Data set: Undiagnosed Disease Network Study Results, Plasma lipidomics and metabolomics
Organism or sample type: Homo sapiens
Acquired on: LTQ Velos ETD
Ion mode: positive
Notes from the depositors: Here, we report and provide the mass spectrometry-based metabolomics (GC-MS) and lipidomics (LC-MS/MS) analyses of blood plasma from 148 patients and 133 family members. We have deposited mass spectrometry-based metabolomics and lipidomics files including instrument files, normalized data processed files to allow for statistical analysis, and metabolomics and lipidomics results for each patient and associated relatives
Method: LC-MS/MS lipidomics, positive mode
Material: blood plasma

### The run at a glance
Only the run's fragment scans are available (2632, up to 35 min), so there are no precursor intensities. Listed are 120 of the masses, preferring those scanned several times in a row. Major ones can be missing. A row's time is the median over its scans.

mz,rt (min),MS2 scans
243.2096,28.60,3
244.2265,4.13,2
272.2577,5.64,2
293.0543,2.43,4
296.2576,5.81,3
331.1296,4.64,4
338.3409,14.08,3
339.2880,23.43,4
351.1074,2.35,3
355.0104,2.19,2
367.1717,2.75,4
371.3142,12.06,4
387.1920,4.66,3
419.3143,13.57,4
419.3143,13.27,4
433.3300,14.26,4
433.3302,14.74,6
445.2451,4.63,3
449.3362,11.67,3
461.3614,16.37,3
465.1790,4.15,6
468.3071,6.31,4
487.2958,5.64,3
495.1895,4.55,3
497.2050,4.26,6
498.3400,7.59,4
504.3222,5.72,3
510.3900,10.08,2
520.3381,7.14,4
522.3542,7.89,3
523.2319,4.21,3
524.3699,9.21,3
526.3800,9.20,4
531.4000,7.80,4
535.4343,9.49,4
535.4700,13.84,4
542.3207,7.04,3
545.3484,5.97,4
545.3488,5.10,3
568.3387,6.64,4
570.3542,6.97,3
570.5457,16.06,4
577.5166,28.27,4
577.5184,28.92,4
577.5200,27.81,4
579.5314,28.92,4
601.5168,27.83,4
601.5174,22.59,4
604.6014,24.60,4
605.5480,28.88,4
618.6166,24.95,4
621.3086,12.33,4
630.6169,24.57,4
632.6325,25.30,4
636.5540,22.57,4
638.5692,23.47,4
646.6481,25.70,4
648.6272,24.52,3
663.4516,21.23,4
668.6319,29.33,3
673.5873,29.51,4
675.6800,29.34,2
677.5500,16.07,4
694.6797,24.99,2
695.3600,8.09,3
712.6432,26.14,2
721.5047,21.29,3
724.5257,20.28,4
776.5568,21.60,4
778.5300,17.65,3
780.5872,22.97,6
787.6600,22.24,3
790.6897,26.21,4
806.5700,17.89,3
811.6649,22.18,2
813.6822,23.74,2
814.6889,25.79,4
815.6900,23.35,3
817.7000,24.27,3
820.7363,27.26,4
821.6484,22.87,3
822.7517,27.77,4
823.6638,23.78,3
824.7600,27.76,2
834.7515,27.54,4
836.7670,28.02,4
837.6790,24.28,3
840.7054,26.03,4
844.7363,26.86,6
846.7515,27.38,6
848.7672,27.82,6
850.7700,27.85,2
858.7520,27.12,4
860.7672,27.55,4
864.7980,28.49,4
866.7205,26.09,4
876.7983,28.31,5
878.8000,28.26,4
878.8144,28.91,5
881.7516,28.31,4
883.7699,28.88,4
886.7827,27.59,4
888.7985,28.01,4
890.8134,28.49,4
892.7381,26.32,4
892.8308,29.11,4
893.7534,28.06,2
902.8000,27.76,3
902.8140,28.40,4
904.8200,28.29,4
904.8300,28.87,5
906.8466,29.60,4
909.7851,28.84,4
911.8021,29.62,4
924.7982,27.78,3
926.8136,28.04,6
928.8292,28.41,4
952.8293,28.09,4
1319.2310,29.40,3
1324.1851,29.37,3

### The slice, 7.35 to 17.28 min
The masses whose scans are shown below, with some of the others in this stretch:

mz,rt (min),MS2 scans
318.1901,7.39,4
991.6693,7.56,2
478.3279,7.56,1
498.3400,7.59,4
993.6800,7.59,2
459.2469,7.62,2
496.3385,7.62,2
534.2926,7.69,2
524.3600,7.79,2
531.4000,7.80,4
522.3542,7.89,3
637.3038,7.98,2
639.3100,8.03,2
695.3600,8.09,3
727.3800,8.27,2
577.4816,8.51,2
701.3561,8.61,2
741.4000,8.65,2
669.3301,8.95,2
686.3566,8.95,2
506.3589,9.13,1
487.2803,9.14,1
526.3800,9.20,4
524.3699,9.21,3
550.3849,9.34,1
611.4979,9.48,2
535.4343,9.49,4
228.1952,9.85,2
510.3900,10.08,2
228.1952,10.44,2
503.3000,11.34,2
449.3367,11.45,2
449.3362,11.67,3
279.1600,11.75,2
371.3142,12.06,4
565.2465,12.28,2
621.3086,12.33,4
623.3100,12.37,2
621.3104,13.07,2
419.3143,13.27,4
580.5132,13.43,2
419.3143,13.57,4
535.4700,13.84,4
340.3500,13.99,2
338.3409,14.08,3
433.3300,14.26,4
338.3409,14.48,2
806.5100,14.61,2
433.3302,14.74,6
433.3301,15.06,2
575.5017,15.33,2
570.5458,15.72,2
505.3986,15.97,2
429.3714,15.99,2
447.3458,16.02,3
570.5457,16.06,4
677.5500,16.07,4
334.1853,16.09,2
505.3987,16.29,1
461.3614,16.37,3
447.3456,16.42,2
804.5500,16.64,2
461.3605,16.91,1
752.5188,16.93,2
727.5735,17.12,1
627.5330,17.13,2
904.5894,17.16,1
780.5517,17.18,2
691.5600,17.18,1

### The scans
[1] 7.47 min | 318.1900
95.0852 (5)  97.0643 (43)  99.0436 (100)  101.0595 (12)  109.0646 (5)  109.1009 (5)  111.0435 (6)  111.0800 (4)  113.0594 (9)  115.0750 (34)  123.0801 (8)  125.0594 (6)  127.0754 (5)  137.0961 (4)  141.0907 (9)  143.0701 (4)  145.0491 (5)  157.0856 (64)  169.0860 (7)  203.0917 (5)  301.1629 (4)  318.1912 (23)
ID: The ion is C15H28NO6+.
Annotated peaks:
- 95.0852 C7H11+
- 97.0643 C6H9O+
- 99.0436 C5H7O2+
- 101.0595 C5H9O2+
- 109.0646 C7H9O+
- 109.1009 C8H13+
- 111.0435 C6H7O2+
- 111.0800 C7H11O+
- 113.0594 C6H9O2+
- 115.0750 C6H11O2+
- 123.0801 C8H11O+
- 125.0594 C7H9O2+
- 127.0754 C7H11O2+
- 141.0907 C8H13O2+
- 145.0491 C6H9O4+
- 157.0856 C8H13O3+
- 169.0860 C9H13O3+
- 203.0917 C9H15O5+
- 318.1912 precursor

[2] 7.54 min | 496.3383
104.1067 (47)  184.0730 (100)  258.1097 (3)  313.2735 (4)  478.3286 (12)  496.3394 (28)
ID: Lipid: LPC 16:0 (C24H50NO7P, [M+H]+).
Annotated peaks:
- 104.1067 C5H14NO+
- 184.0730 C5H15NO4P+
- 478.3286 C24H49NO6P+ (loss of H2O)
- 496.3394 precursor

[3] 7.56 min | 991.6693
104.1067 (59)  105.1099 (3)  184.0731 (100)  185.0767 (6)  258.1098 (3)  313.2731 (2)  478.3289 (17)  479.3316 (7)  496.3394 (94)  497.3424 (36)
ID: Comes out with scan 2, and together they fit one molecule, C24H50NO7P, as [M+H]+ there and [2M+H]+ here. The ion is then C48H101N2O14P2+.
Annotated peaks:
- 104.1067 C5H14NO+
- 184.0731 C5H15NO4P+

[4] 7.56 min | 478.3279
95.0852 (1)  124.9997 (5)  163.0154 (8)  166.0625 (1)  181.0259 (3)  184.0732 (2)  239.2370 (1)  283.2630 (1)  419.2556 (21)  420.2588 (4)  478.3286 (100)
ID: The ion is C24H49NO6P+. Likely class: Glycerophospholipids.
Annotated peaks:
- 124.9997 C2H6O4P+
- 163.0154 C5H8O4P+
- 181.0259 C5H10O5P+
- 184.0732 C5H15NO4P+
- 239.2370 C16H31O+
- 283.2630 C18H35O2+
- 419.2556 C21H40O6P+ (loss of C3H9N)
- 478.3286 precursor

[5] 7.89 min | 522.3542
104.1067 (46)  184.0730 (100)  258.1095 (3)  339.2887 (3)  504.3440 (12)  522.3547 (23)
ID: Lipid: LPC 18:1 (C26H52NO7P, [M+H]+).
Annotated peaks:
- 104.1067 C5H14NO+
- 184.0730 C5H15NO4P+
- 504.3440 C26H51NO6P+ (loss of H2O)
- 522.3547 precursor

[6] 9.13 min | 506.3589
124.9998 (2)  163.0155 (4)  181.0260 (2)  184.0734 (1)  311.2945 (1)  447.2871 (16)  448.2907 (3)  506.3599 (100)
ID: [M+H]+ of LPC O-18:2, C26H52NO6P; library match, given at the level the spectrum supports. The chain is known only by its carbons and double bonds. Belongs to ether lysophosphatidylcholine.
Annotated peaks:
- 124.9998 C2H6O4P+
- 163.0155 C5H8O4P+
- 181.0260 C5H10O5P+
- 184.0734 C5H15NO4P+
- 447.2871 C23H44O6P+ (loss of C3H9N)
- 506.3599 precursor

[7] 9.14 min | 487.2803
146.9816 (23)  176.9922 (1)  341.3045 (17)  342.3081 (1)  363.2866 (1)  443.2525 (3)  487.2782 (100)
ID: C23H45NaO7P+; most likely C23H45O7P as [M+Na]+. No structure assigned. Likely class: Glycerophospholipids.
Annotated peaks:
- 146.9816 C2H5NaO4P+
- 341.3045 C21H41O3+
- 443.2525 C21H41NaO6P+ (loss of C2H4O)
- 487.2782 precursor
Chance of each structure for C23H45O7P [M+Na]+:
- CCCCCCCCCCCCCCCCCC(=O)OCC(O)COP1(=O)OCCO1 (in silico): 0.19
- not listed: 0.81

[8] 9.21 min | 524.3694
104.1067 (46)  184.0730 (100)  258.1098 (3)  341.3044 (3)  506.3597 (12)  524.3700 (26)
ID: Lipid: LPC 18:0 (C26H54NO7P, [M+H]+). The spectrum gives chain length, not branching or attachment site.
Annotated peaks:
- 104.1067 C5H14NO+
- 184.0730 C5H15NO4P+
- 506.3597 C26H53NO6P+ (loss of H2O)
- 524.3700 precursor

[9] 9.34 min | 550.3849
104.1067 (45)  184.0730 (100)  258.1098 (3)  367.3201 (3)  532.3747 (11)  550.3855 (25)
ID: Level 3: LPC 20:1 | C28H56NO7P | [M+H]+.
Annotated peaks:
- 104.1067 C5H14NO+
- 184.0730 C5H15NO4P+
- 532.3747 C28H55NO6P+ (loss of H2O)
- 550.3855 precursor

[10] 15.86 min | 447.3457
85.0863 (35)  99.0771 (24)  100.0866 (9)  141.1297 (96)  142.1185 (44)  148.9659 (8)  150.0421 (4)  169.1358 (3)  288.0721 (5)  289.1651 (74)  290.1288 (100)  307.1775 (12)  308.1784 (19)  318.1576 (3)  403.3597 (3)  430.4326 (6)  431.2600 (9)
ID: Ion formula probably C28H47O4+. A better scan would help confirm this. Some main peaks are unassigned, so the spectrum may be mixed.

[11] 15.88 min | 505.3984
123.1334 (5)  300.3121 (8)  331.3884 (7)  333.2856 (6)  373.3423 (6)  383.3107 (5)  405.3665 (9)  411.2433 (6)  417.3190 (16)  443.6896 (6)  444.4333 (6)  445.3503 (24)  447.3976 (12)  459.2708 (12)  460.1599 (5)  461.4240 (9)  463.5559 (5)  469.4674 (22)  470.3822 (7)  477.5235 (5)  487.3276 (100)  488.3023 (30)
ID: Ion formula probably C30H53N2O4+. A better scan would help confirm this. Some main peaks are unassigned, so the spectrum may be mixed.

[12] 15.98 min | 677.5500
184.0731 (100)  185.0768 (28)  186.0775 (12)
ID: Reads as inorganic or metal-containing ion. A better scan would help confirm this.

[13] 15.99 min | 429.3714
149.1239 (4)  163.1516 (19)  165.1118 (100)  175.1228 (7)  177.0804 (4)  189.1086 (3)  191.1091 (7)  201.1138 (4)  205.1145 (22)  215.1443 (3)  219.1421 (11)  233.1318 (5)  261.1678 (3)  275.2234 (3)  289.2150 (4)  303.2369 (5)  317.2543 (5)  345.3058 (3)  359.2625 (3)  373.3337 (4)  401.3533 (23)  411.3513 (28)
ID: The ion is C29H49O2+. A better scan would help confirm this. Some main peaks are unassigned, so the spectrum may be mixed.

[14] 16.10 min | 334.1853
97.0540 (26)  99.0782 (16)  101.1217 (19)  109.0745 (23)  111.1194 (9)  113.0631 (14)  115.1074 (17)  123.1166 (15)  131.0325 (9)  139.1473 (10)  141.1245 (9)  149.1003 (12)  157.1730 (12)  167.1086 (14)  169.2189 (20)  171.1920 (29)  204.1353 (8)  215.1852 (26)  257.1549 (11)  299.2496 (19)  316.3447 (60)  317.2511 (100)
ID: Low-mass fragments fit 139.1473 C10H19+, 123.1166 C9H15+. No formula scored well. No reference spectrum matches.

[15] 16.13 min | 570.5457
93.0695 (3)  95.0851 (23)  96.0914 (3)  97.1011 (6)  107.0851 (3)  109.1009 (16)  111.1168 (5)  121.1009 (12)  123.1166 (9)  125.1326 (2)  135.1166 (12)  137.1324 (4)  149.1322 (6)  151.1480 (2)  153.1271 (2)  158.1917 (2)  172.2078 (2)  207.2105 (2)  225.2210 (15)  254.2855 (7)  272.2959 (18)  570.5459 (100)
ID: Low-mass fragments fit 153.1271 C10H17O+, 151.1480 C11H19+, 149.1322 C11H17+, 137.1324 C10H17+, 135.1166 C10H15+, 125.1326 C9H17+, 123.1166 C9H15+, 121.1009 C9H13+, 111.1168 C8H15+, 109.1009 C8H13+, 107.0851 C8H11+, 97.1011 C7H13+, 95.0851 C7H11+, 93.0695 C7H9+. No formula scored well. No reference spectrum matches.

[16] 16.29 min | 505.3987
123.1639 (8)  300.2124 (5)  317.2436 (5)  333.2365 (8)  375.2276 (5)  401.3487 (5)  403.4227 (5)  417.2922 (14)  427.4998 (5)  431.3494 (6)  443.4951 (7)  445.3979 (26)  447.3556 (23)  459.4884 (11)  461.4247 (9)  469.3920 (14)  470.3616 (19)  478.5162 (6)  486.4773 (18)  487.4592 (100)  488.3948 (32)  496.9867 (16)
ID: Ion formula probably C30H53N2O4+. A better scan would help confirm this.

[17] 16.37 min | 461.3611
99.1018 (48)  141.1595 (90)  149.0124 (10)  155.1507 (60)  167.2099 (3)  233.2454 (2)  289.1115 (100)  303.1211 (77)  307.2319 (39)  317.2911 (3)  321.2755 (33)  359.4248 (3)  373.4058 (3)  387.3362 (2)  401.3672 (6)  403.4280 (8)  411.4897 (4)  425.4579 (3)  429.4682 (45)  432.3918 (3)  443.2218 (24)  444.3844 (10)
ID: The ion is C29H49O4+. A better scan would help confirm this. Some main peaks are unassigned, so the spectrum may be mixed.

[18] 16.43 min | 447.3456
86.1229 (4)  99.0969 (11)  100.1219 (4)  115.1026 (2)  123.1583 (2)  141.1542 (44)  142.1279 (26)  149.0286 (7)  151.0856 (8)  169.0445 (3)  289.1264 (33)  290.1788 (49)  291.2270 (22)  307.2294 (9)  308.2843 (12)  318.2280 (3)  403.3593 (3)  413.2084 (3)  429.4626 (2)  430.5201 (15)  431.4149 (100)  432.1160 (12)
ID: Ion formula probably C28H47O4+. Some main peaks are unassigned, so the spectrum may be mixed.

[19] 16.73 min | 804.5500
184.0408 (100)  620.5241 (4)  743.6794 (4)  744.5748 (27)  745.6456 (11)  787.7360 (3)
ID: Ion formula probably C46H79NO8P+. A better scan would help confirm this.

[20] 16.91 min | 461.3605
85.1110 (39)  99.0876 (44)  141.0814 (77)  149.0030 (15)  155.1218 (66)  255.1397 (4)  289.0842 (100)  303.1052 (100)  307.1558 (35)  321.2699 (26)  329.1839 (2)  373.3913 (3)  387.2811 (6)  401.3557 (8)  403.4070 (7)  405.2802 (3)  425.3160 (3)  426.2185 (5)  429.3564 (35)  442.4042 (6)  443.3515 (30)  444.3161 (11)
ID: Ion formula probably C29H49O4+. A better scan would help confirm this. Some main peaks are unassigned, so the spectrum may be mixed.

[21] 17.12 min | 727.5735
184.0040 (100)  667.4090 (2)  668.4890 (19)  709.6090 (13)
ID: Ion formula probably C41H80N2O6P+. A better scan would help confirm this.

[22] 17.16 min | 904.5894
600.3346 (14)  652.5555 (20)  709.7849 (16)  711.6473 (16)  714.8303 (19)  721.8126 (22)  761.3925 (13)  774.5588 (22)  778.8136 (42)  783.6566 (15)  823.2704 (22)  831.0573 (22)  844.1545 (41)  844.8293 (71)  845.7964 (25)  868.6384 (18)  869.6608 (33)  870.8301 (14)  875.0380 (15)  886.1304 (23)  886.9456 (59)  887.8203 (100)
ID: Ion formula probably C47H87NO13P+. A better scan would help confirm this. Some main peaks are unassigned, so the spectrum may be mixed.

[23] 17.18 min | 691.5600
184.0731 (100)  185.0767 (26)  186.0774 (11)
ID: Reads as inorganic or metal-containing ion. A better scan would help confirm this.

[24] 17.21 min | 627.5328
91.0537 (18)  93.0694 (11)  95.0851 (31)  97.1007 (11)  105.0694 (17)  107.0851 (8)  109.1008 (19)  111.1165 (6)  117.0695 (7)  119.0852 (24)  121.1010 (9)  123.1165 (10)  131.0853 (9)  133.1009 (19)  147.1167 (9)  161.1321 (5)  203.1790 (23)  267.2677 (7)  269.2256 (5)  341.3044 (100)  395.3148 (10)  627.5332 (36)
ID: Ion formula probably C41H71O4+.
Annotated peaks:
- 91.0537 C7H7+
- 93.0694 C7H9+
- 95.0851 C7H11+
- 97.1007 C7H13+
- 105.0694 C8H9+
- 107.0851 C8H11+
- 109.1008 C8H13+
- 111.1165 C8H15+
- 117.0695 C9H9+
- 119.0852 C9H11+
- 121.1010 C9H13+
- 123.1165 C9H15+
- 131.0853 C10H11+
- 133.1009 C10H13+
- 147.1167 C11H15+
- 161.1321 C12H17+
- 203.1790 C15H23+
- 267.2677 C18H35O+
- 269.2256 C20H29+
- 341.3044 C21H41O3+
- 395.3148 C24H43O4+
- 627.5332 precursor

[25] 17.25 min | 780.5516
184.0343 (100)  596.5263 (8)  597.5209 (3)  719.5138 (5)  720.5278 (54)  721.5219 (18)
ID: The ion is C44H79NO8P+.

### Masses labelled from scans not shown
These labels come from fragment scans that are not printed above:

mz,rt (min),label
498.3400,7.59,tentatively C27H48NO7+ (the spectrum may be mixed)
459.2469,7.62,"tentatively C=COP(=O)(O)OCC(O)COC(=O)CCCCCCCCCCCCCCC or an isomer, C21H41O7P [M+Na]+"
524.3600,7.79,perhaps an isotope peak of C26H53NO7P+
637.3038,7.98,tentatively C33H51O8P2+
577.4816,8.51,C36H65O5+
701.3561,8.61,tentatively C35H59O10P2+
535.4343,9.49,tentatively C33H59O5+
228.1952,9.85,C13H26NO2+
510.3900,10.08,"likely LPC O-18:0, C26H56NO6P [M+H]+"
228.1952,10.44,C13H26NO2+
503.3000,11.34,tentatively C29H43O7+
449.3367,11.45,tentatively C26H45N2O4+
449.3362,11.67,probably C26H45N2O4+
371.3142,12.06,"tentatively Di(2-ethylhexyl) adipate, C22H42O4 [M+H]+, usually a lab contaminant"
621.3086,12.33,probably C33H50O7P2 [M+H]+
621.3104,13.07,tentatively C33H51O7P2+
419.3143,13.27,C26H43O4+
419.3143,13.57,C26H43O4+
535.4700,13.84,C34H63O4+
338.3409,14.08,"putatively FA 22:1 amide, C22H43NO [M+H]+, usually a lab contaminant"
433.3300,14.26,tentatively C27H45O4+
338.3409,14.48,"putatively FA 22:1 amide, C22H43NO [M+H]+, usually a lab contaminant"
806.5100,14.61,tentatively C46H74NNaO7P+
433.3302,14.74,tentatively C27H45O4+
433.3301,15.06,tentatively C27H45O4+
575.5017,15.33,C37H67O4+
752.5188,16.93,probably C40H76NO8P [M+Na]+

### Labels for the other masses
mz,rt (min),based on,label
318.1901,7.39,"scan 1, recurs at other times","C15H28NO6+ (perhaps background, or a peak's tail)"
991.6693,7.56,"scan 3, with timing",probably [2M+H]+ of the molecule that gives 496.3385 (LPC 16:0)
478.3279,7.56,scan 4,C24H49NO6P+
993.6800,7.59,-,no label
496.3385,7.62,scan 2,"LPC 16:0, C24H50NO7P [M+H]+"
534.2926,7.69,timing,probably [M+K]+ of the molecule that gives 496.3385 (LPC 16:0)
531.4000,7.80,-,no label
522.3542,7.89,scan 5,"LPC 18:1, C26H52NO7P [M+H]+"
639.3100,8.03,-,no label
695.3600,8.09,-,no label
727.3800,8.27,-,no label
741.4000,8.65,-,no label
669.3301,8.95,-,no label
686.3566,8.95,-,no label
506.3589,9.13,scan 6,"putatively LPC O-18:2, C26H52NO6P [M+H]+"
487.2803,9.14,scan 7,probably C23H45O7P [M+Na]+
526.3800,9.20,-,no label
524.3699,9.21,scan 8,"LPC 18:0, C26H54NO7P [M+H]+"
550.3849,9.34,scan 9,"LPC 20:1, C28H56NO7P [M+H]+"
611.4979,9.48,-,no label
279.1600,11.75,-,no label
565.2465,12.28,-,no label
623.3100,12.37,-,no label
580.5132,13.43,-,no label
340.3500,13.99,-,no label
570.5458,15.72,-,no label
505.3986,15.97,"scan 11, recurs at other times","tentatively C30H53N2O4+ (the spectrum may be mixed) (perhaps background, or a peak's tail)"
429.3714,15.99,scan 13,probably C29H49O2+ (the spectrum may be mixed)
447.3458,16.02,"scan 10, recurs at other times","tentatively C28H47O4+ (the spectrum may be mixed) (perhaps background, or a peak's tail)"
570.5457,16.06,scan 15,no label
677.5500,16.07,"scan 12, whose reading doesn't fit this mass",no label
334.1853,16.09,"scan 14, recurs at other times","no label (perhaps background, or a peak's tail)"
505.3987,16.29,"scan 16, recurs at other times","tentatively C30H53N2O4+ (perhaps background, or a peak's tail)"
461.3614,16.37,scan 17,probably C29H49O4+ (the spectrum may be mixed)
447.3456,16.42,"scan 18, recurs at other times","tentatively C28H47O4+ (the spectrum may be mixed) (perhaps background, or a peak's tail)"
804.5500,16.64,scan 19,tentatively C46H79NO8P+
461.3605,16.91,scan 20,tentatively C29H49O4+ (the spectrum may be mixed)
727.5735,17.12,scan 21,tentatively C41H80N2O6P+
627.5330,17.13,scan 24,tentatively C41H71O4+
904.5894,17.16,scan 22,tentatively C47H87NO13P+ (the spectrum may be mixed)
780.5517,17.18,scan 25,probably C44H79NO8P+
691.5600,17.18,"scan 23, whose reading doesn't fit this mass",no label

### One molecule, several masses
- At 7.62 min, 3 masses probably come from one molecule, LPC 16:0 (C24H50NO7P): 496.3385 [M+H]+, 534.2926 [M+K]+ and 991.6693 [2M+H]+.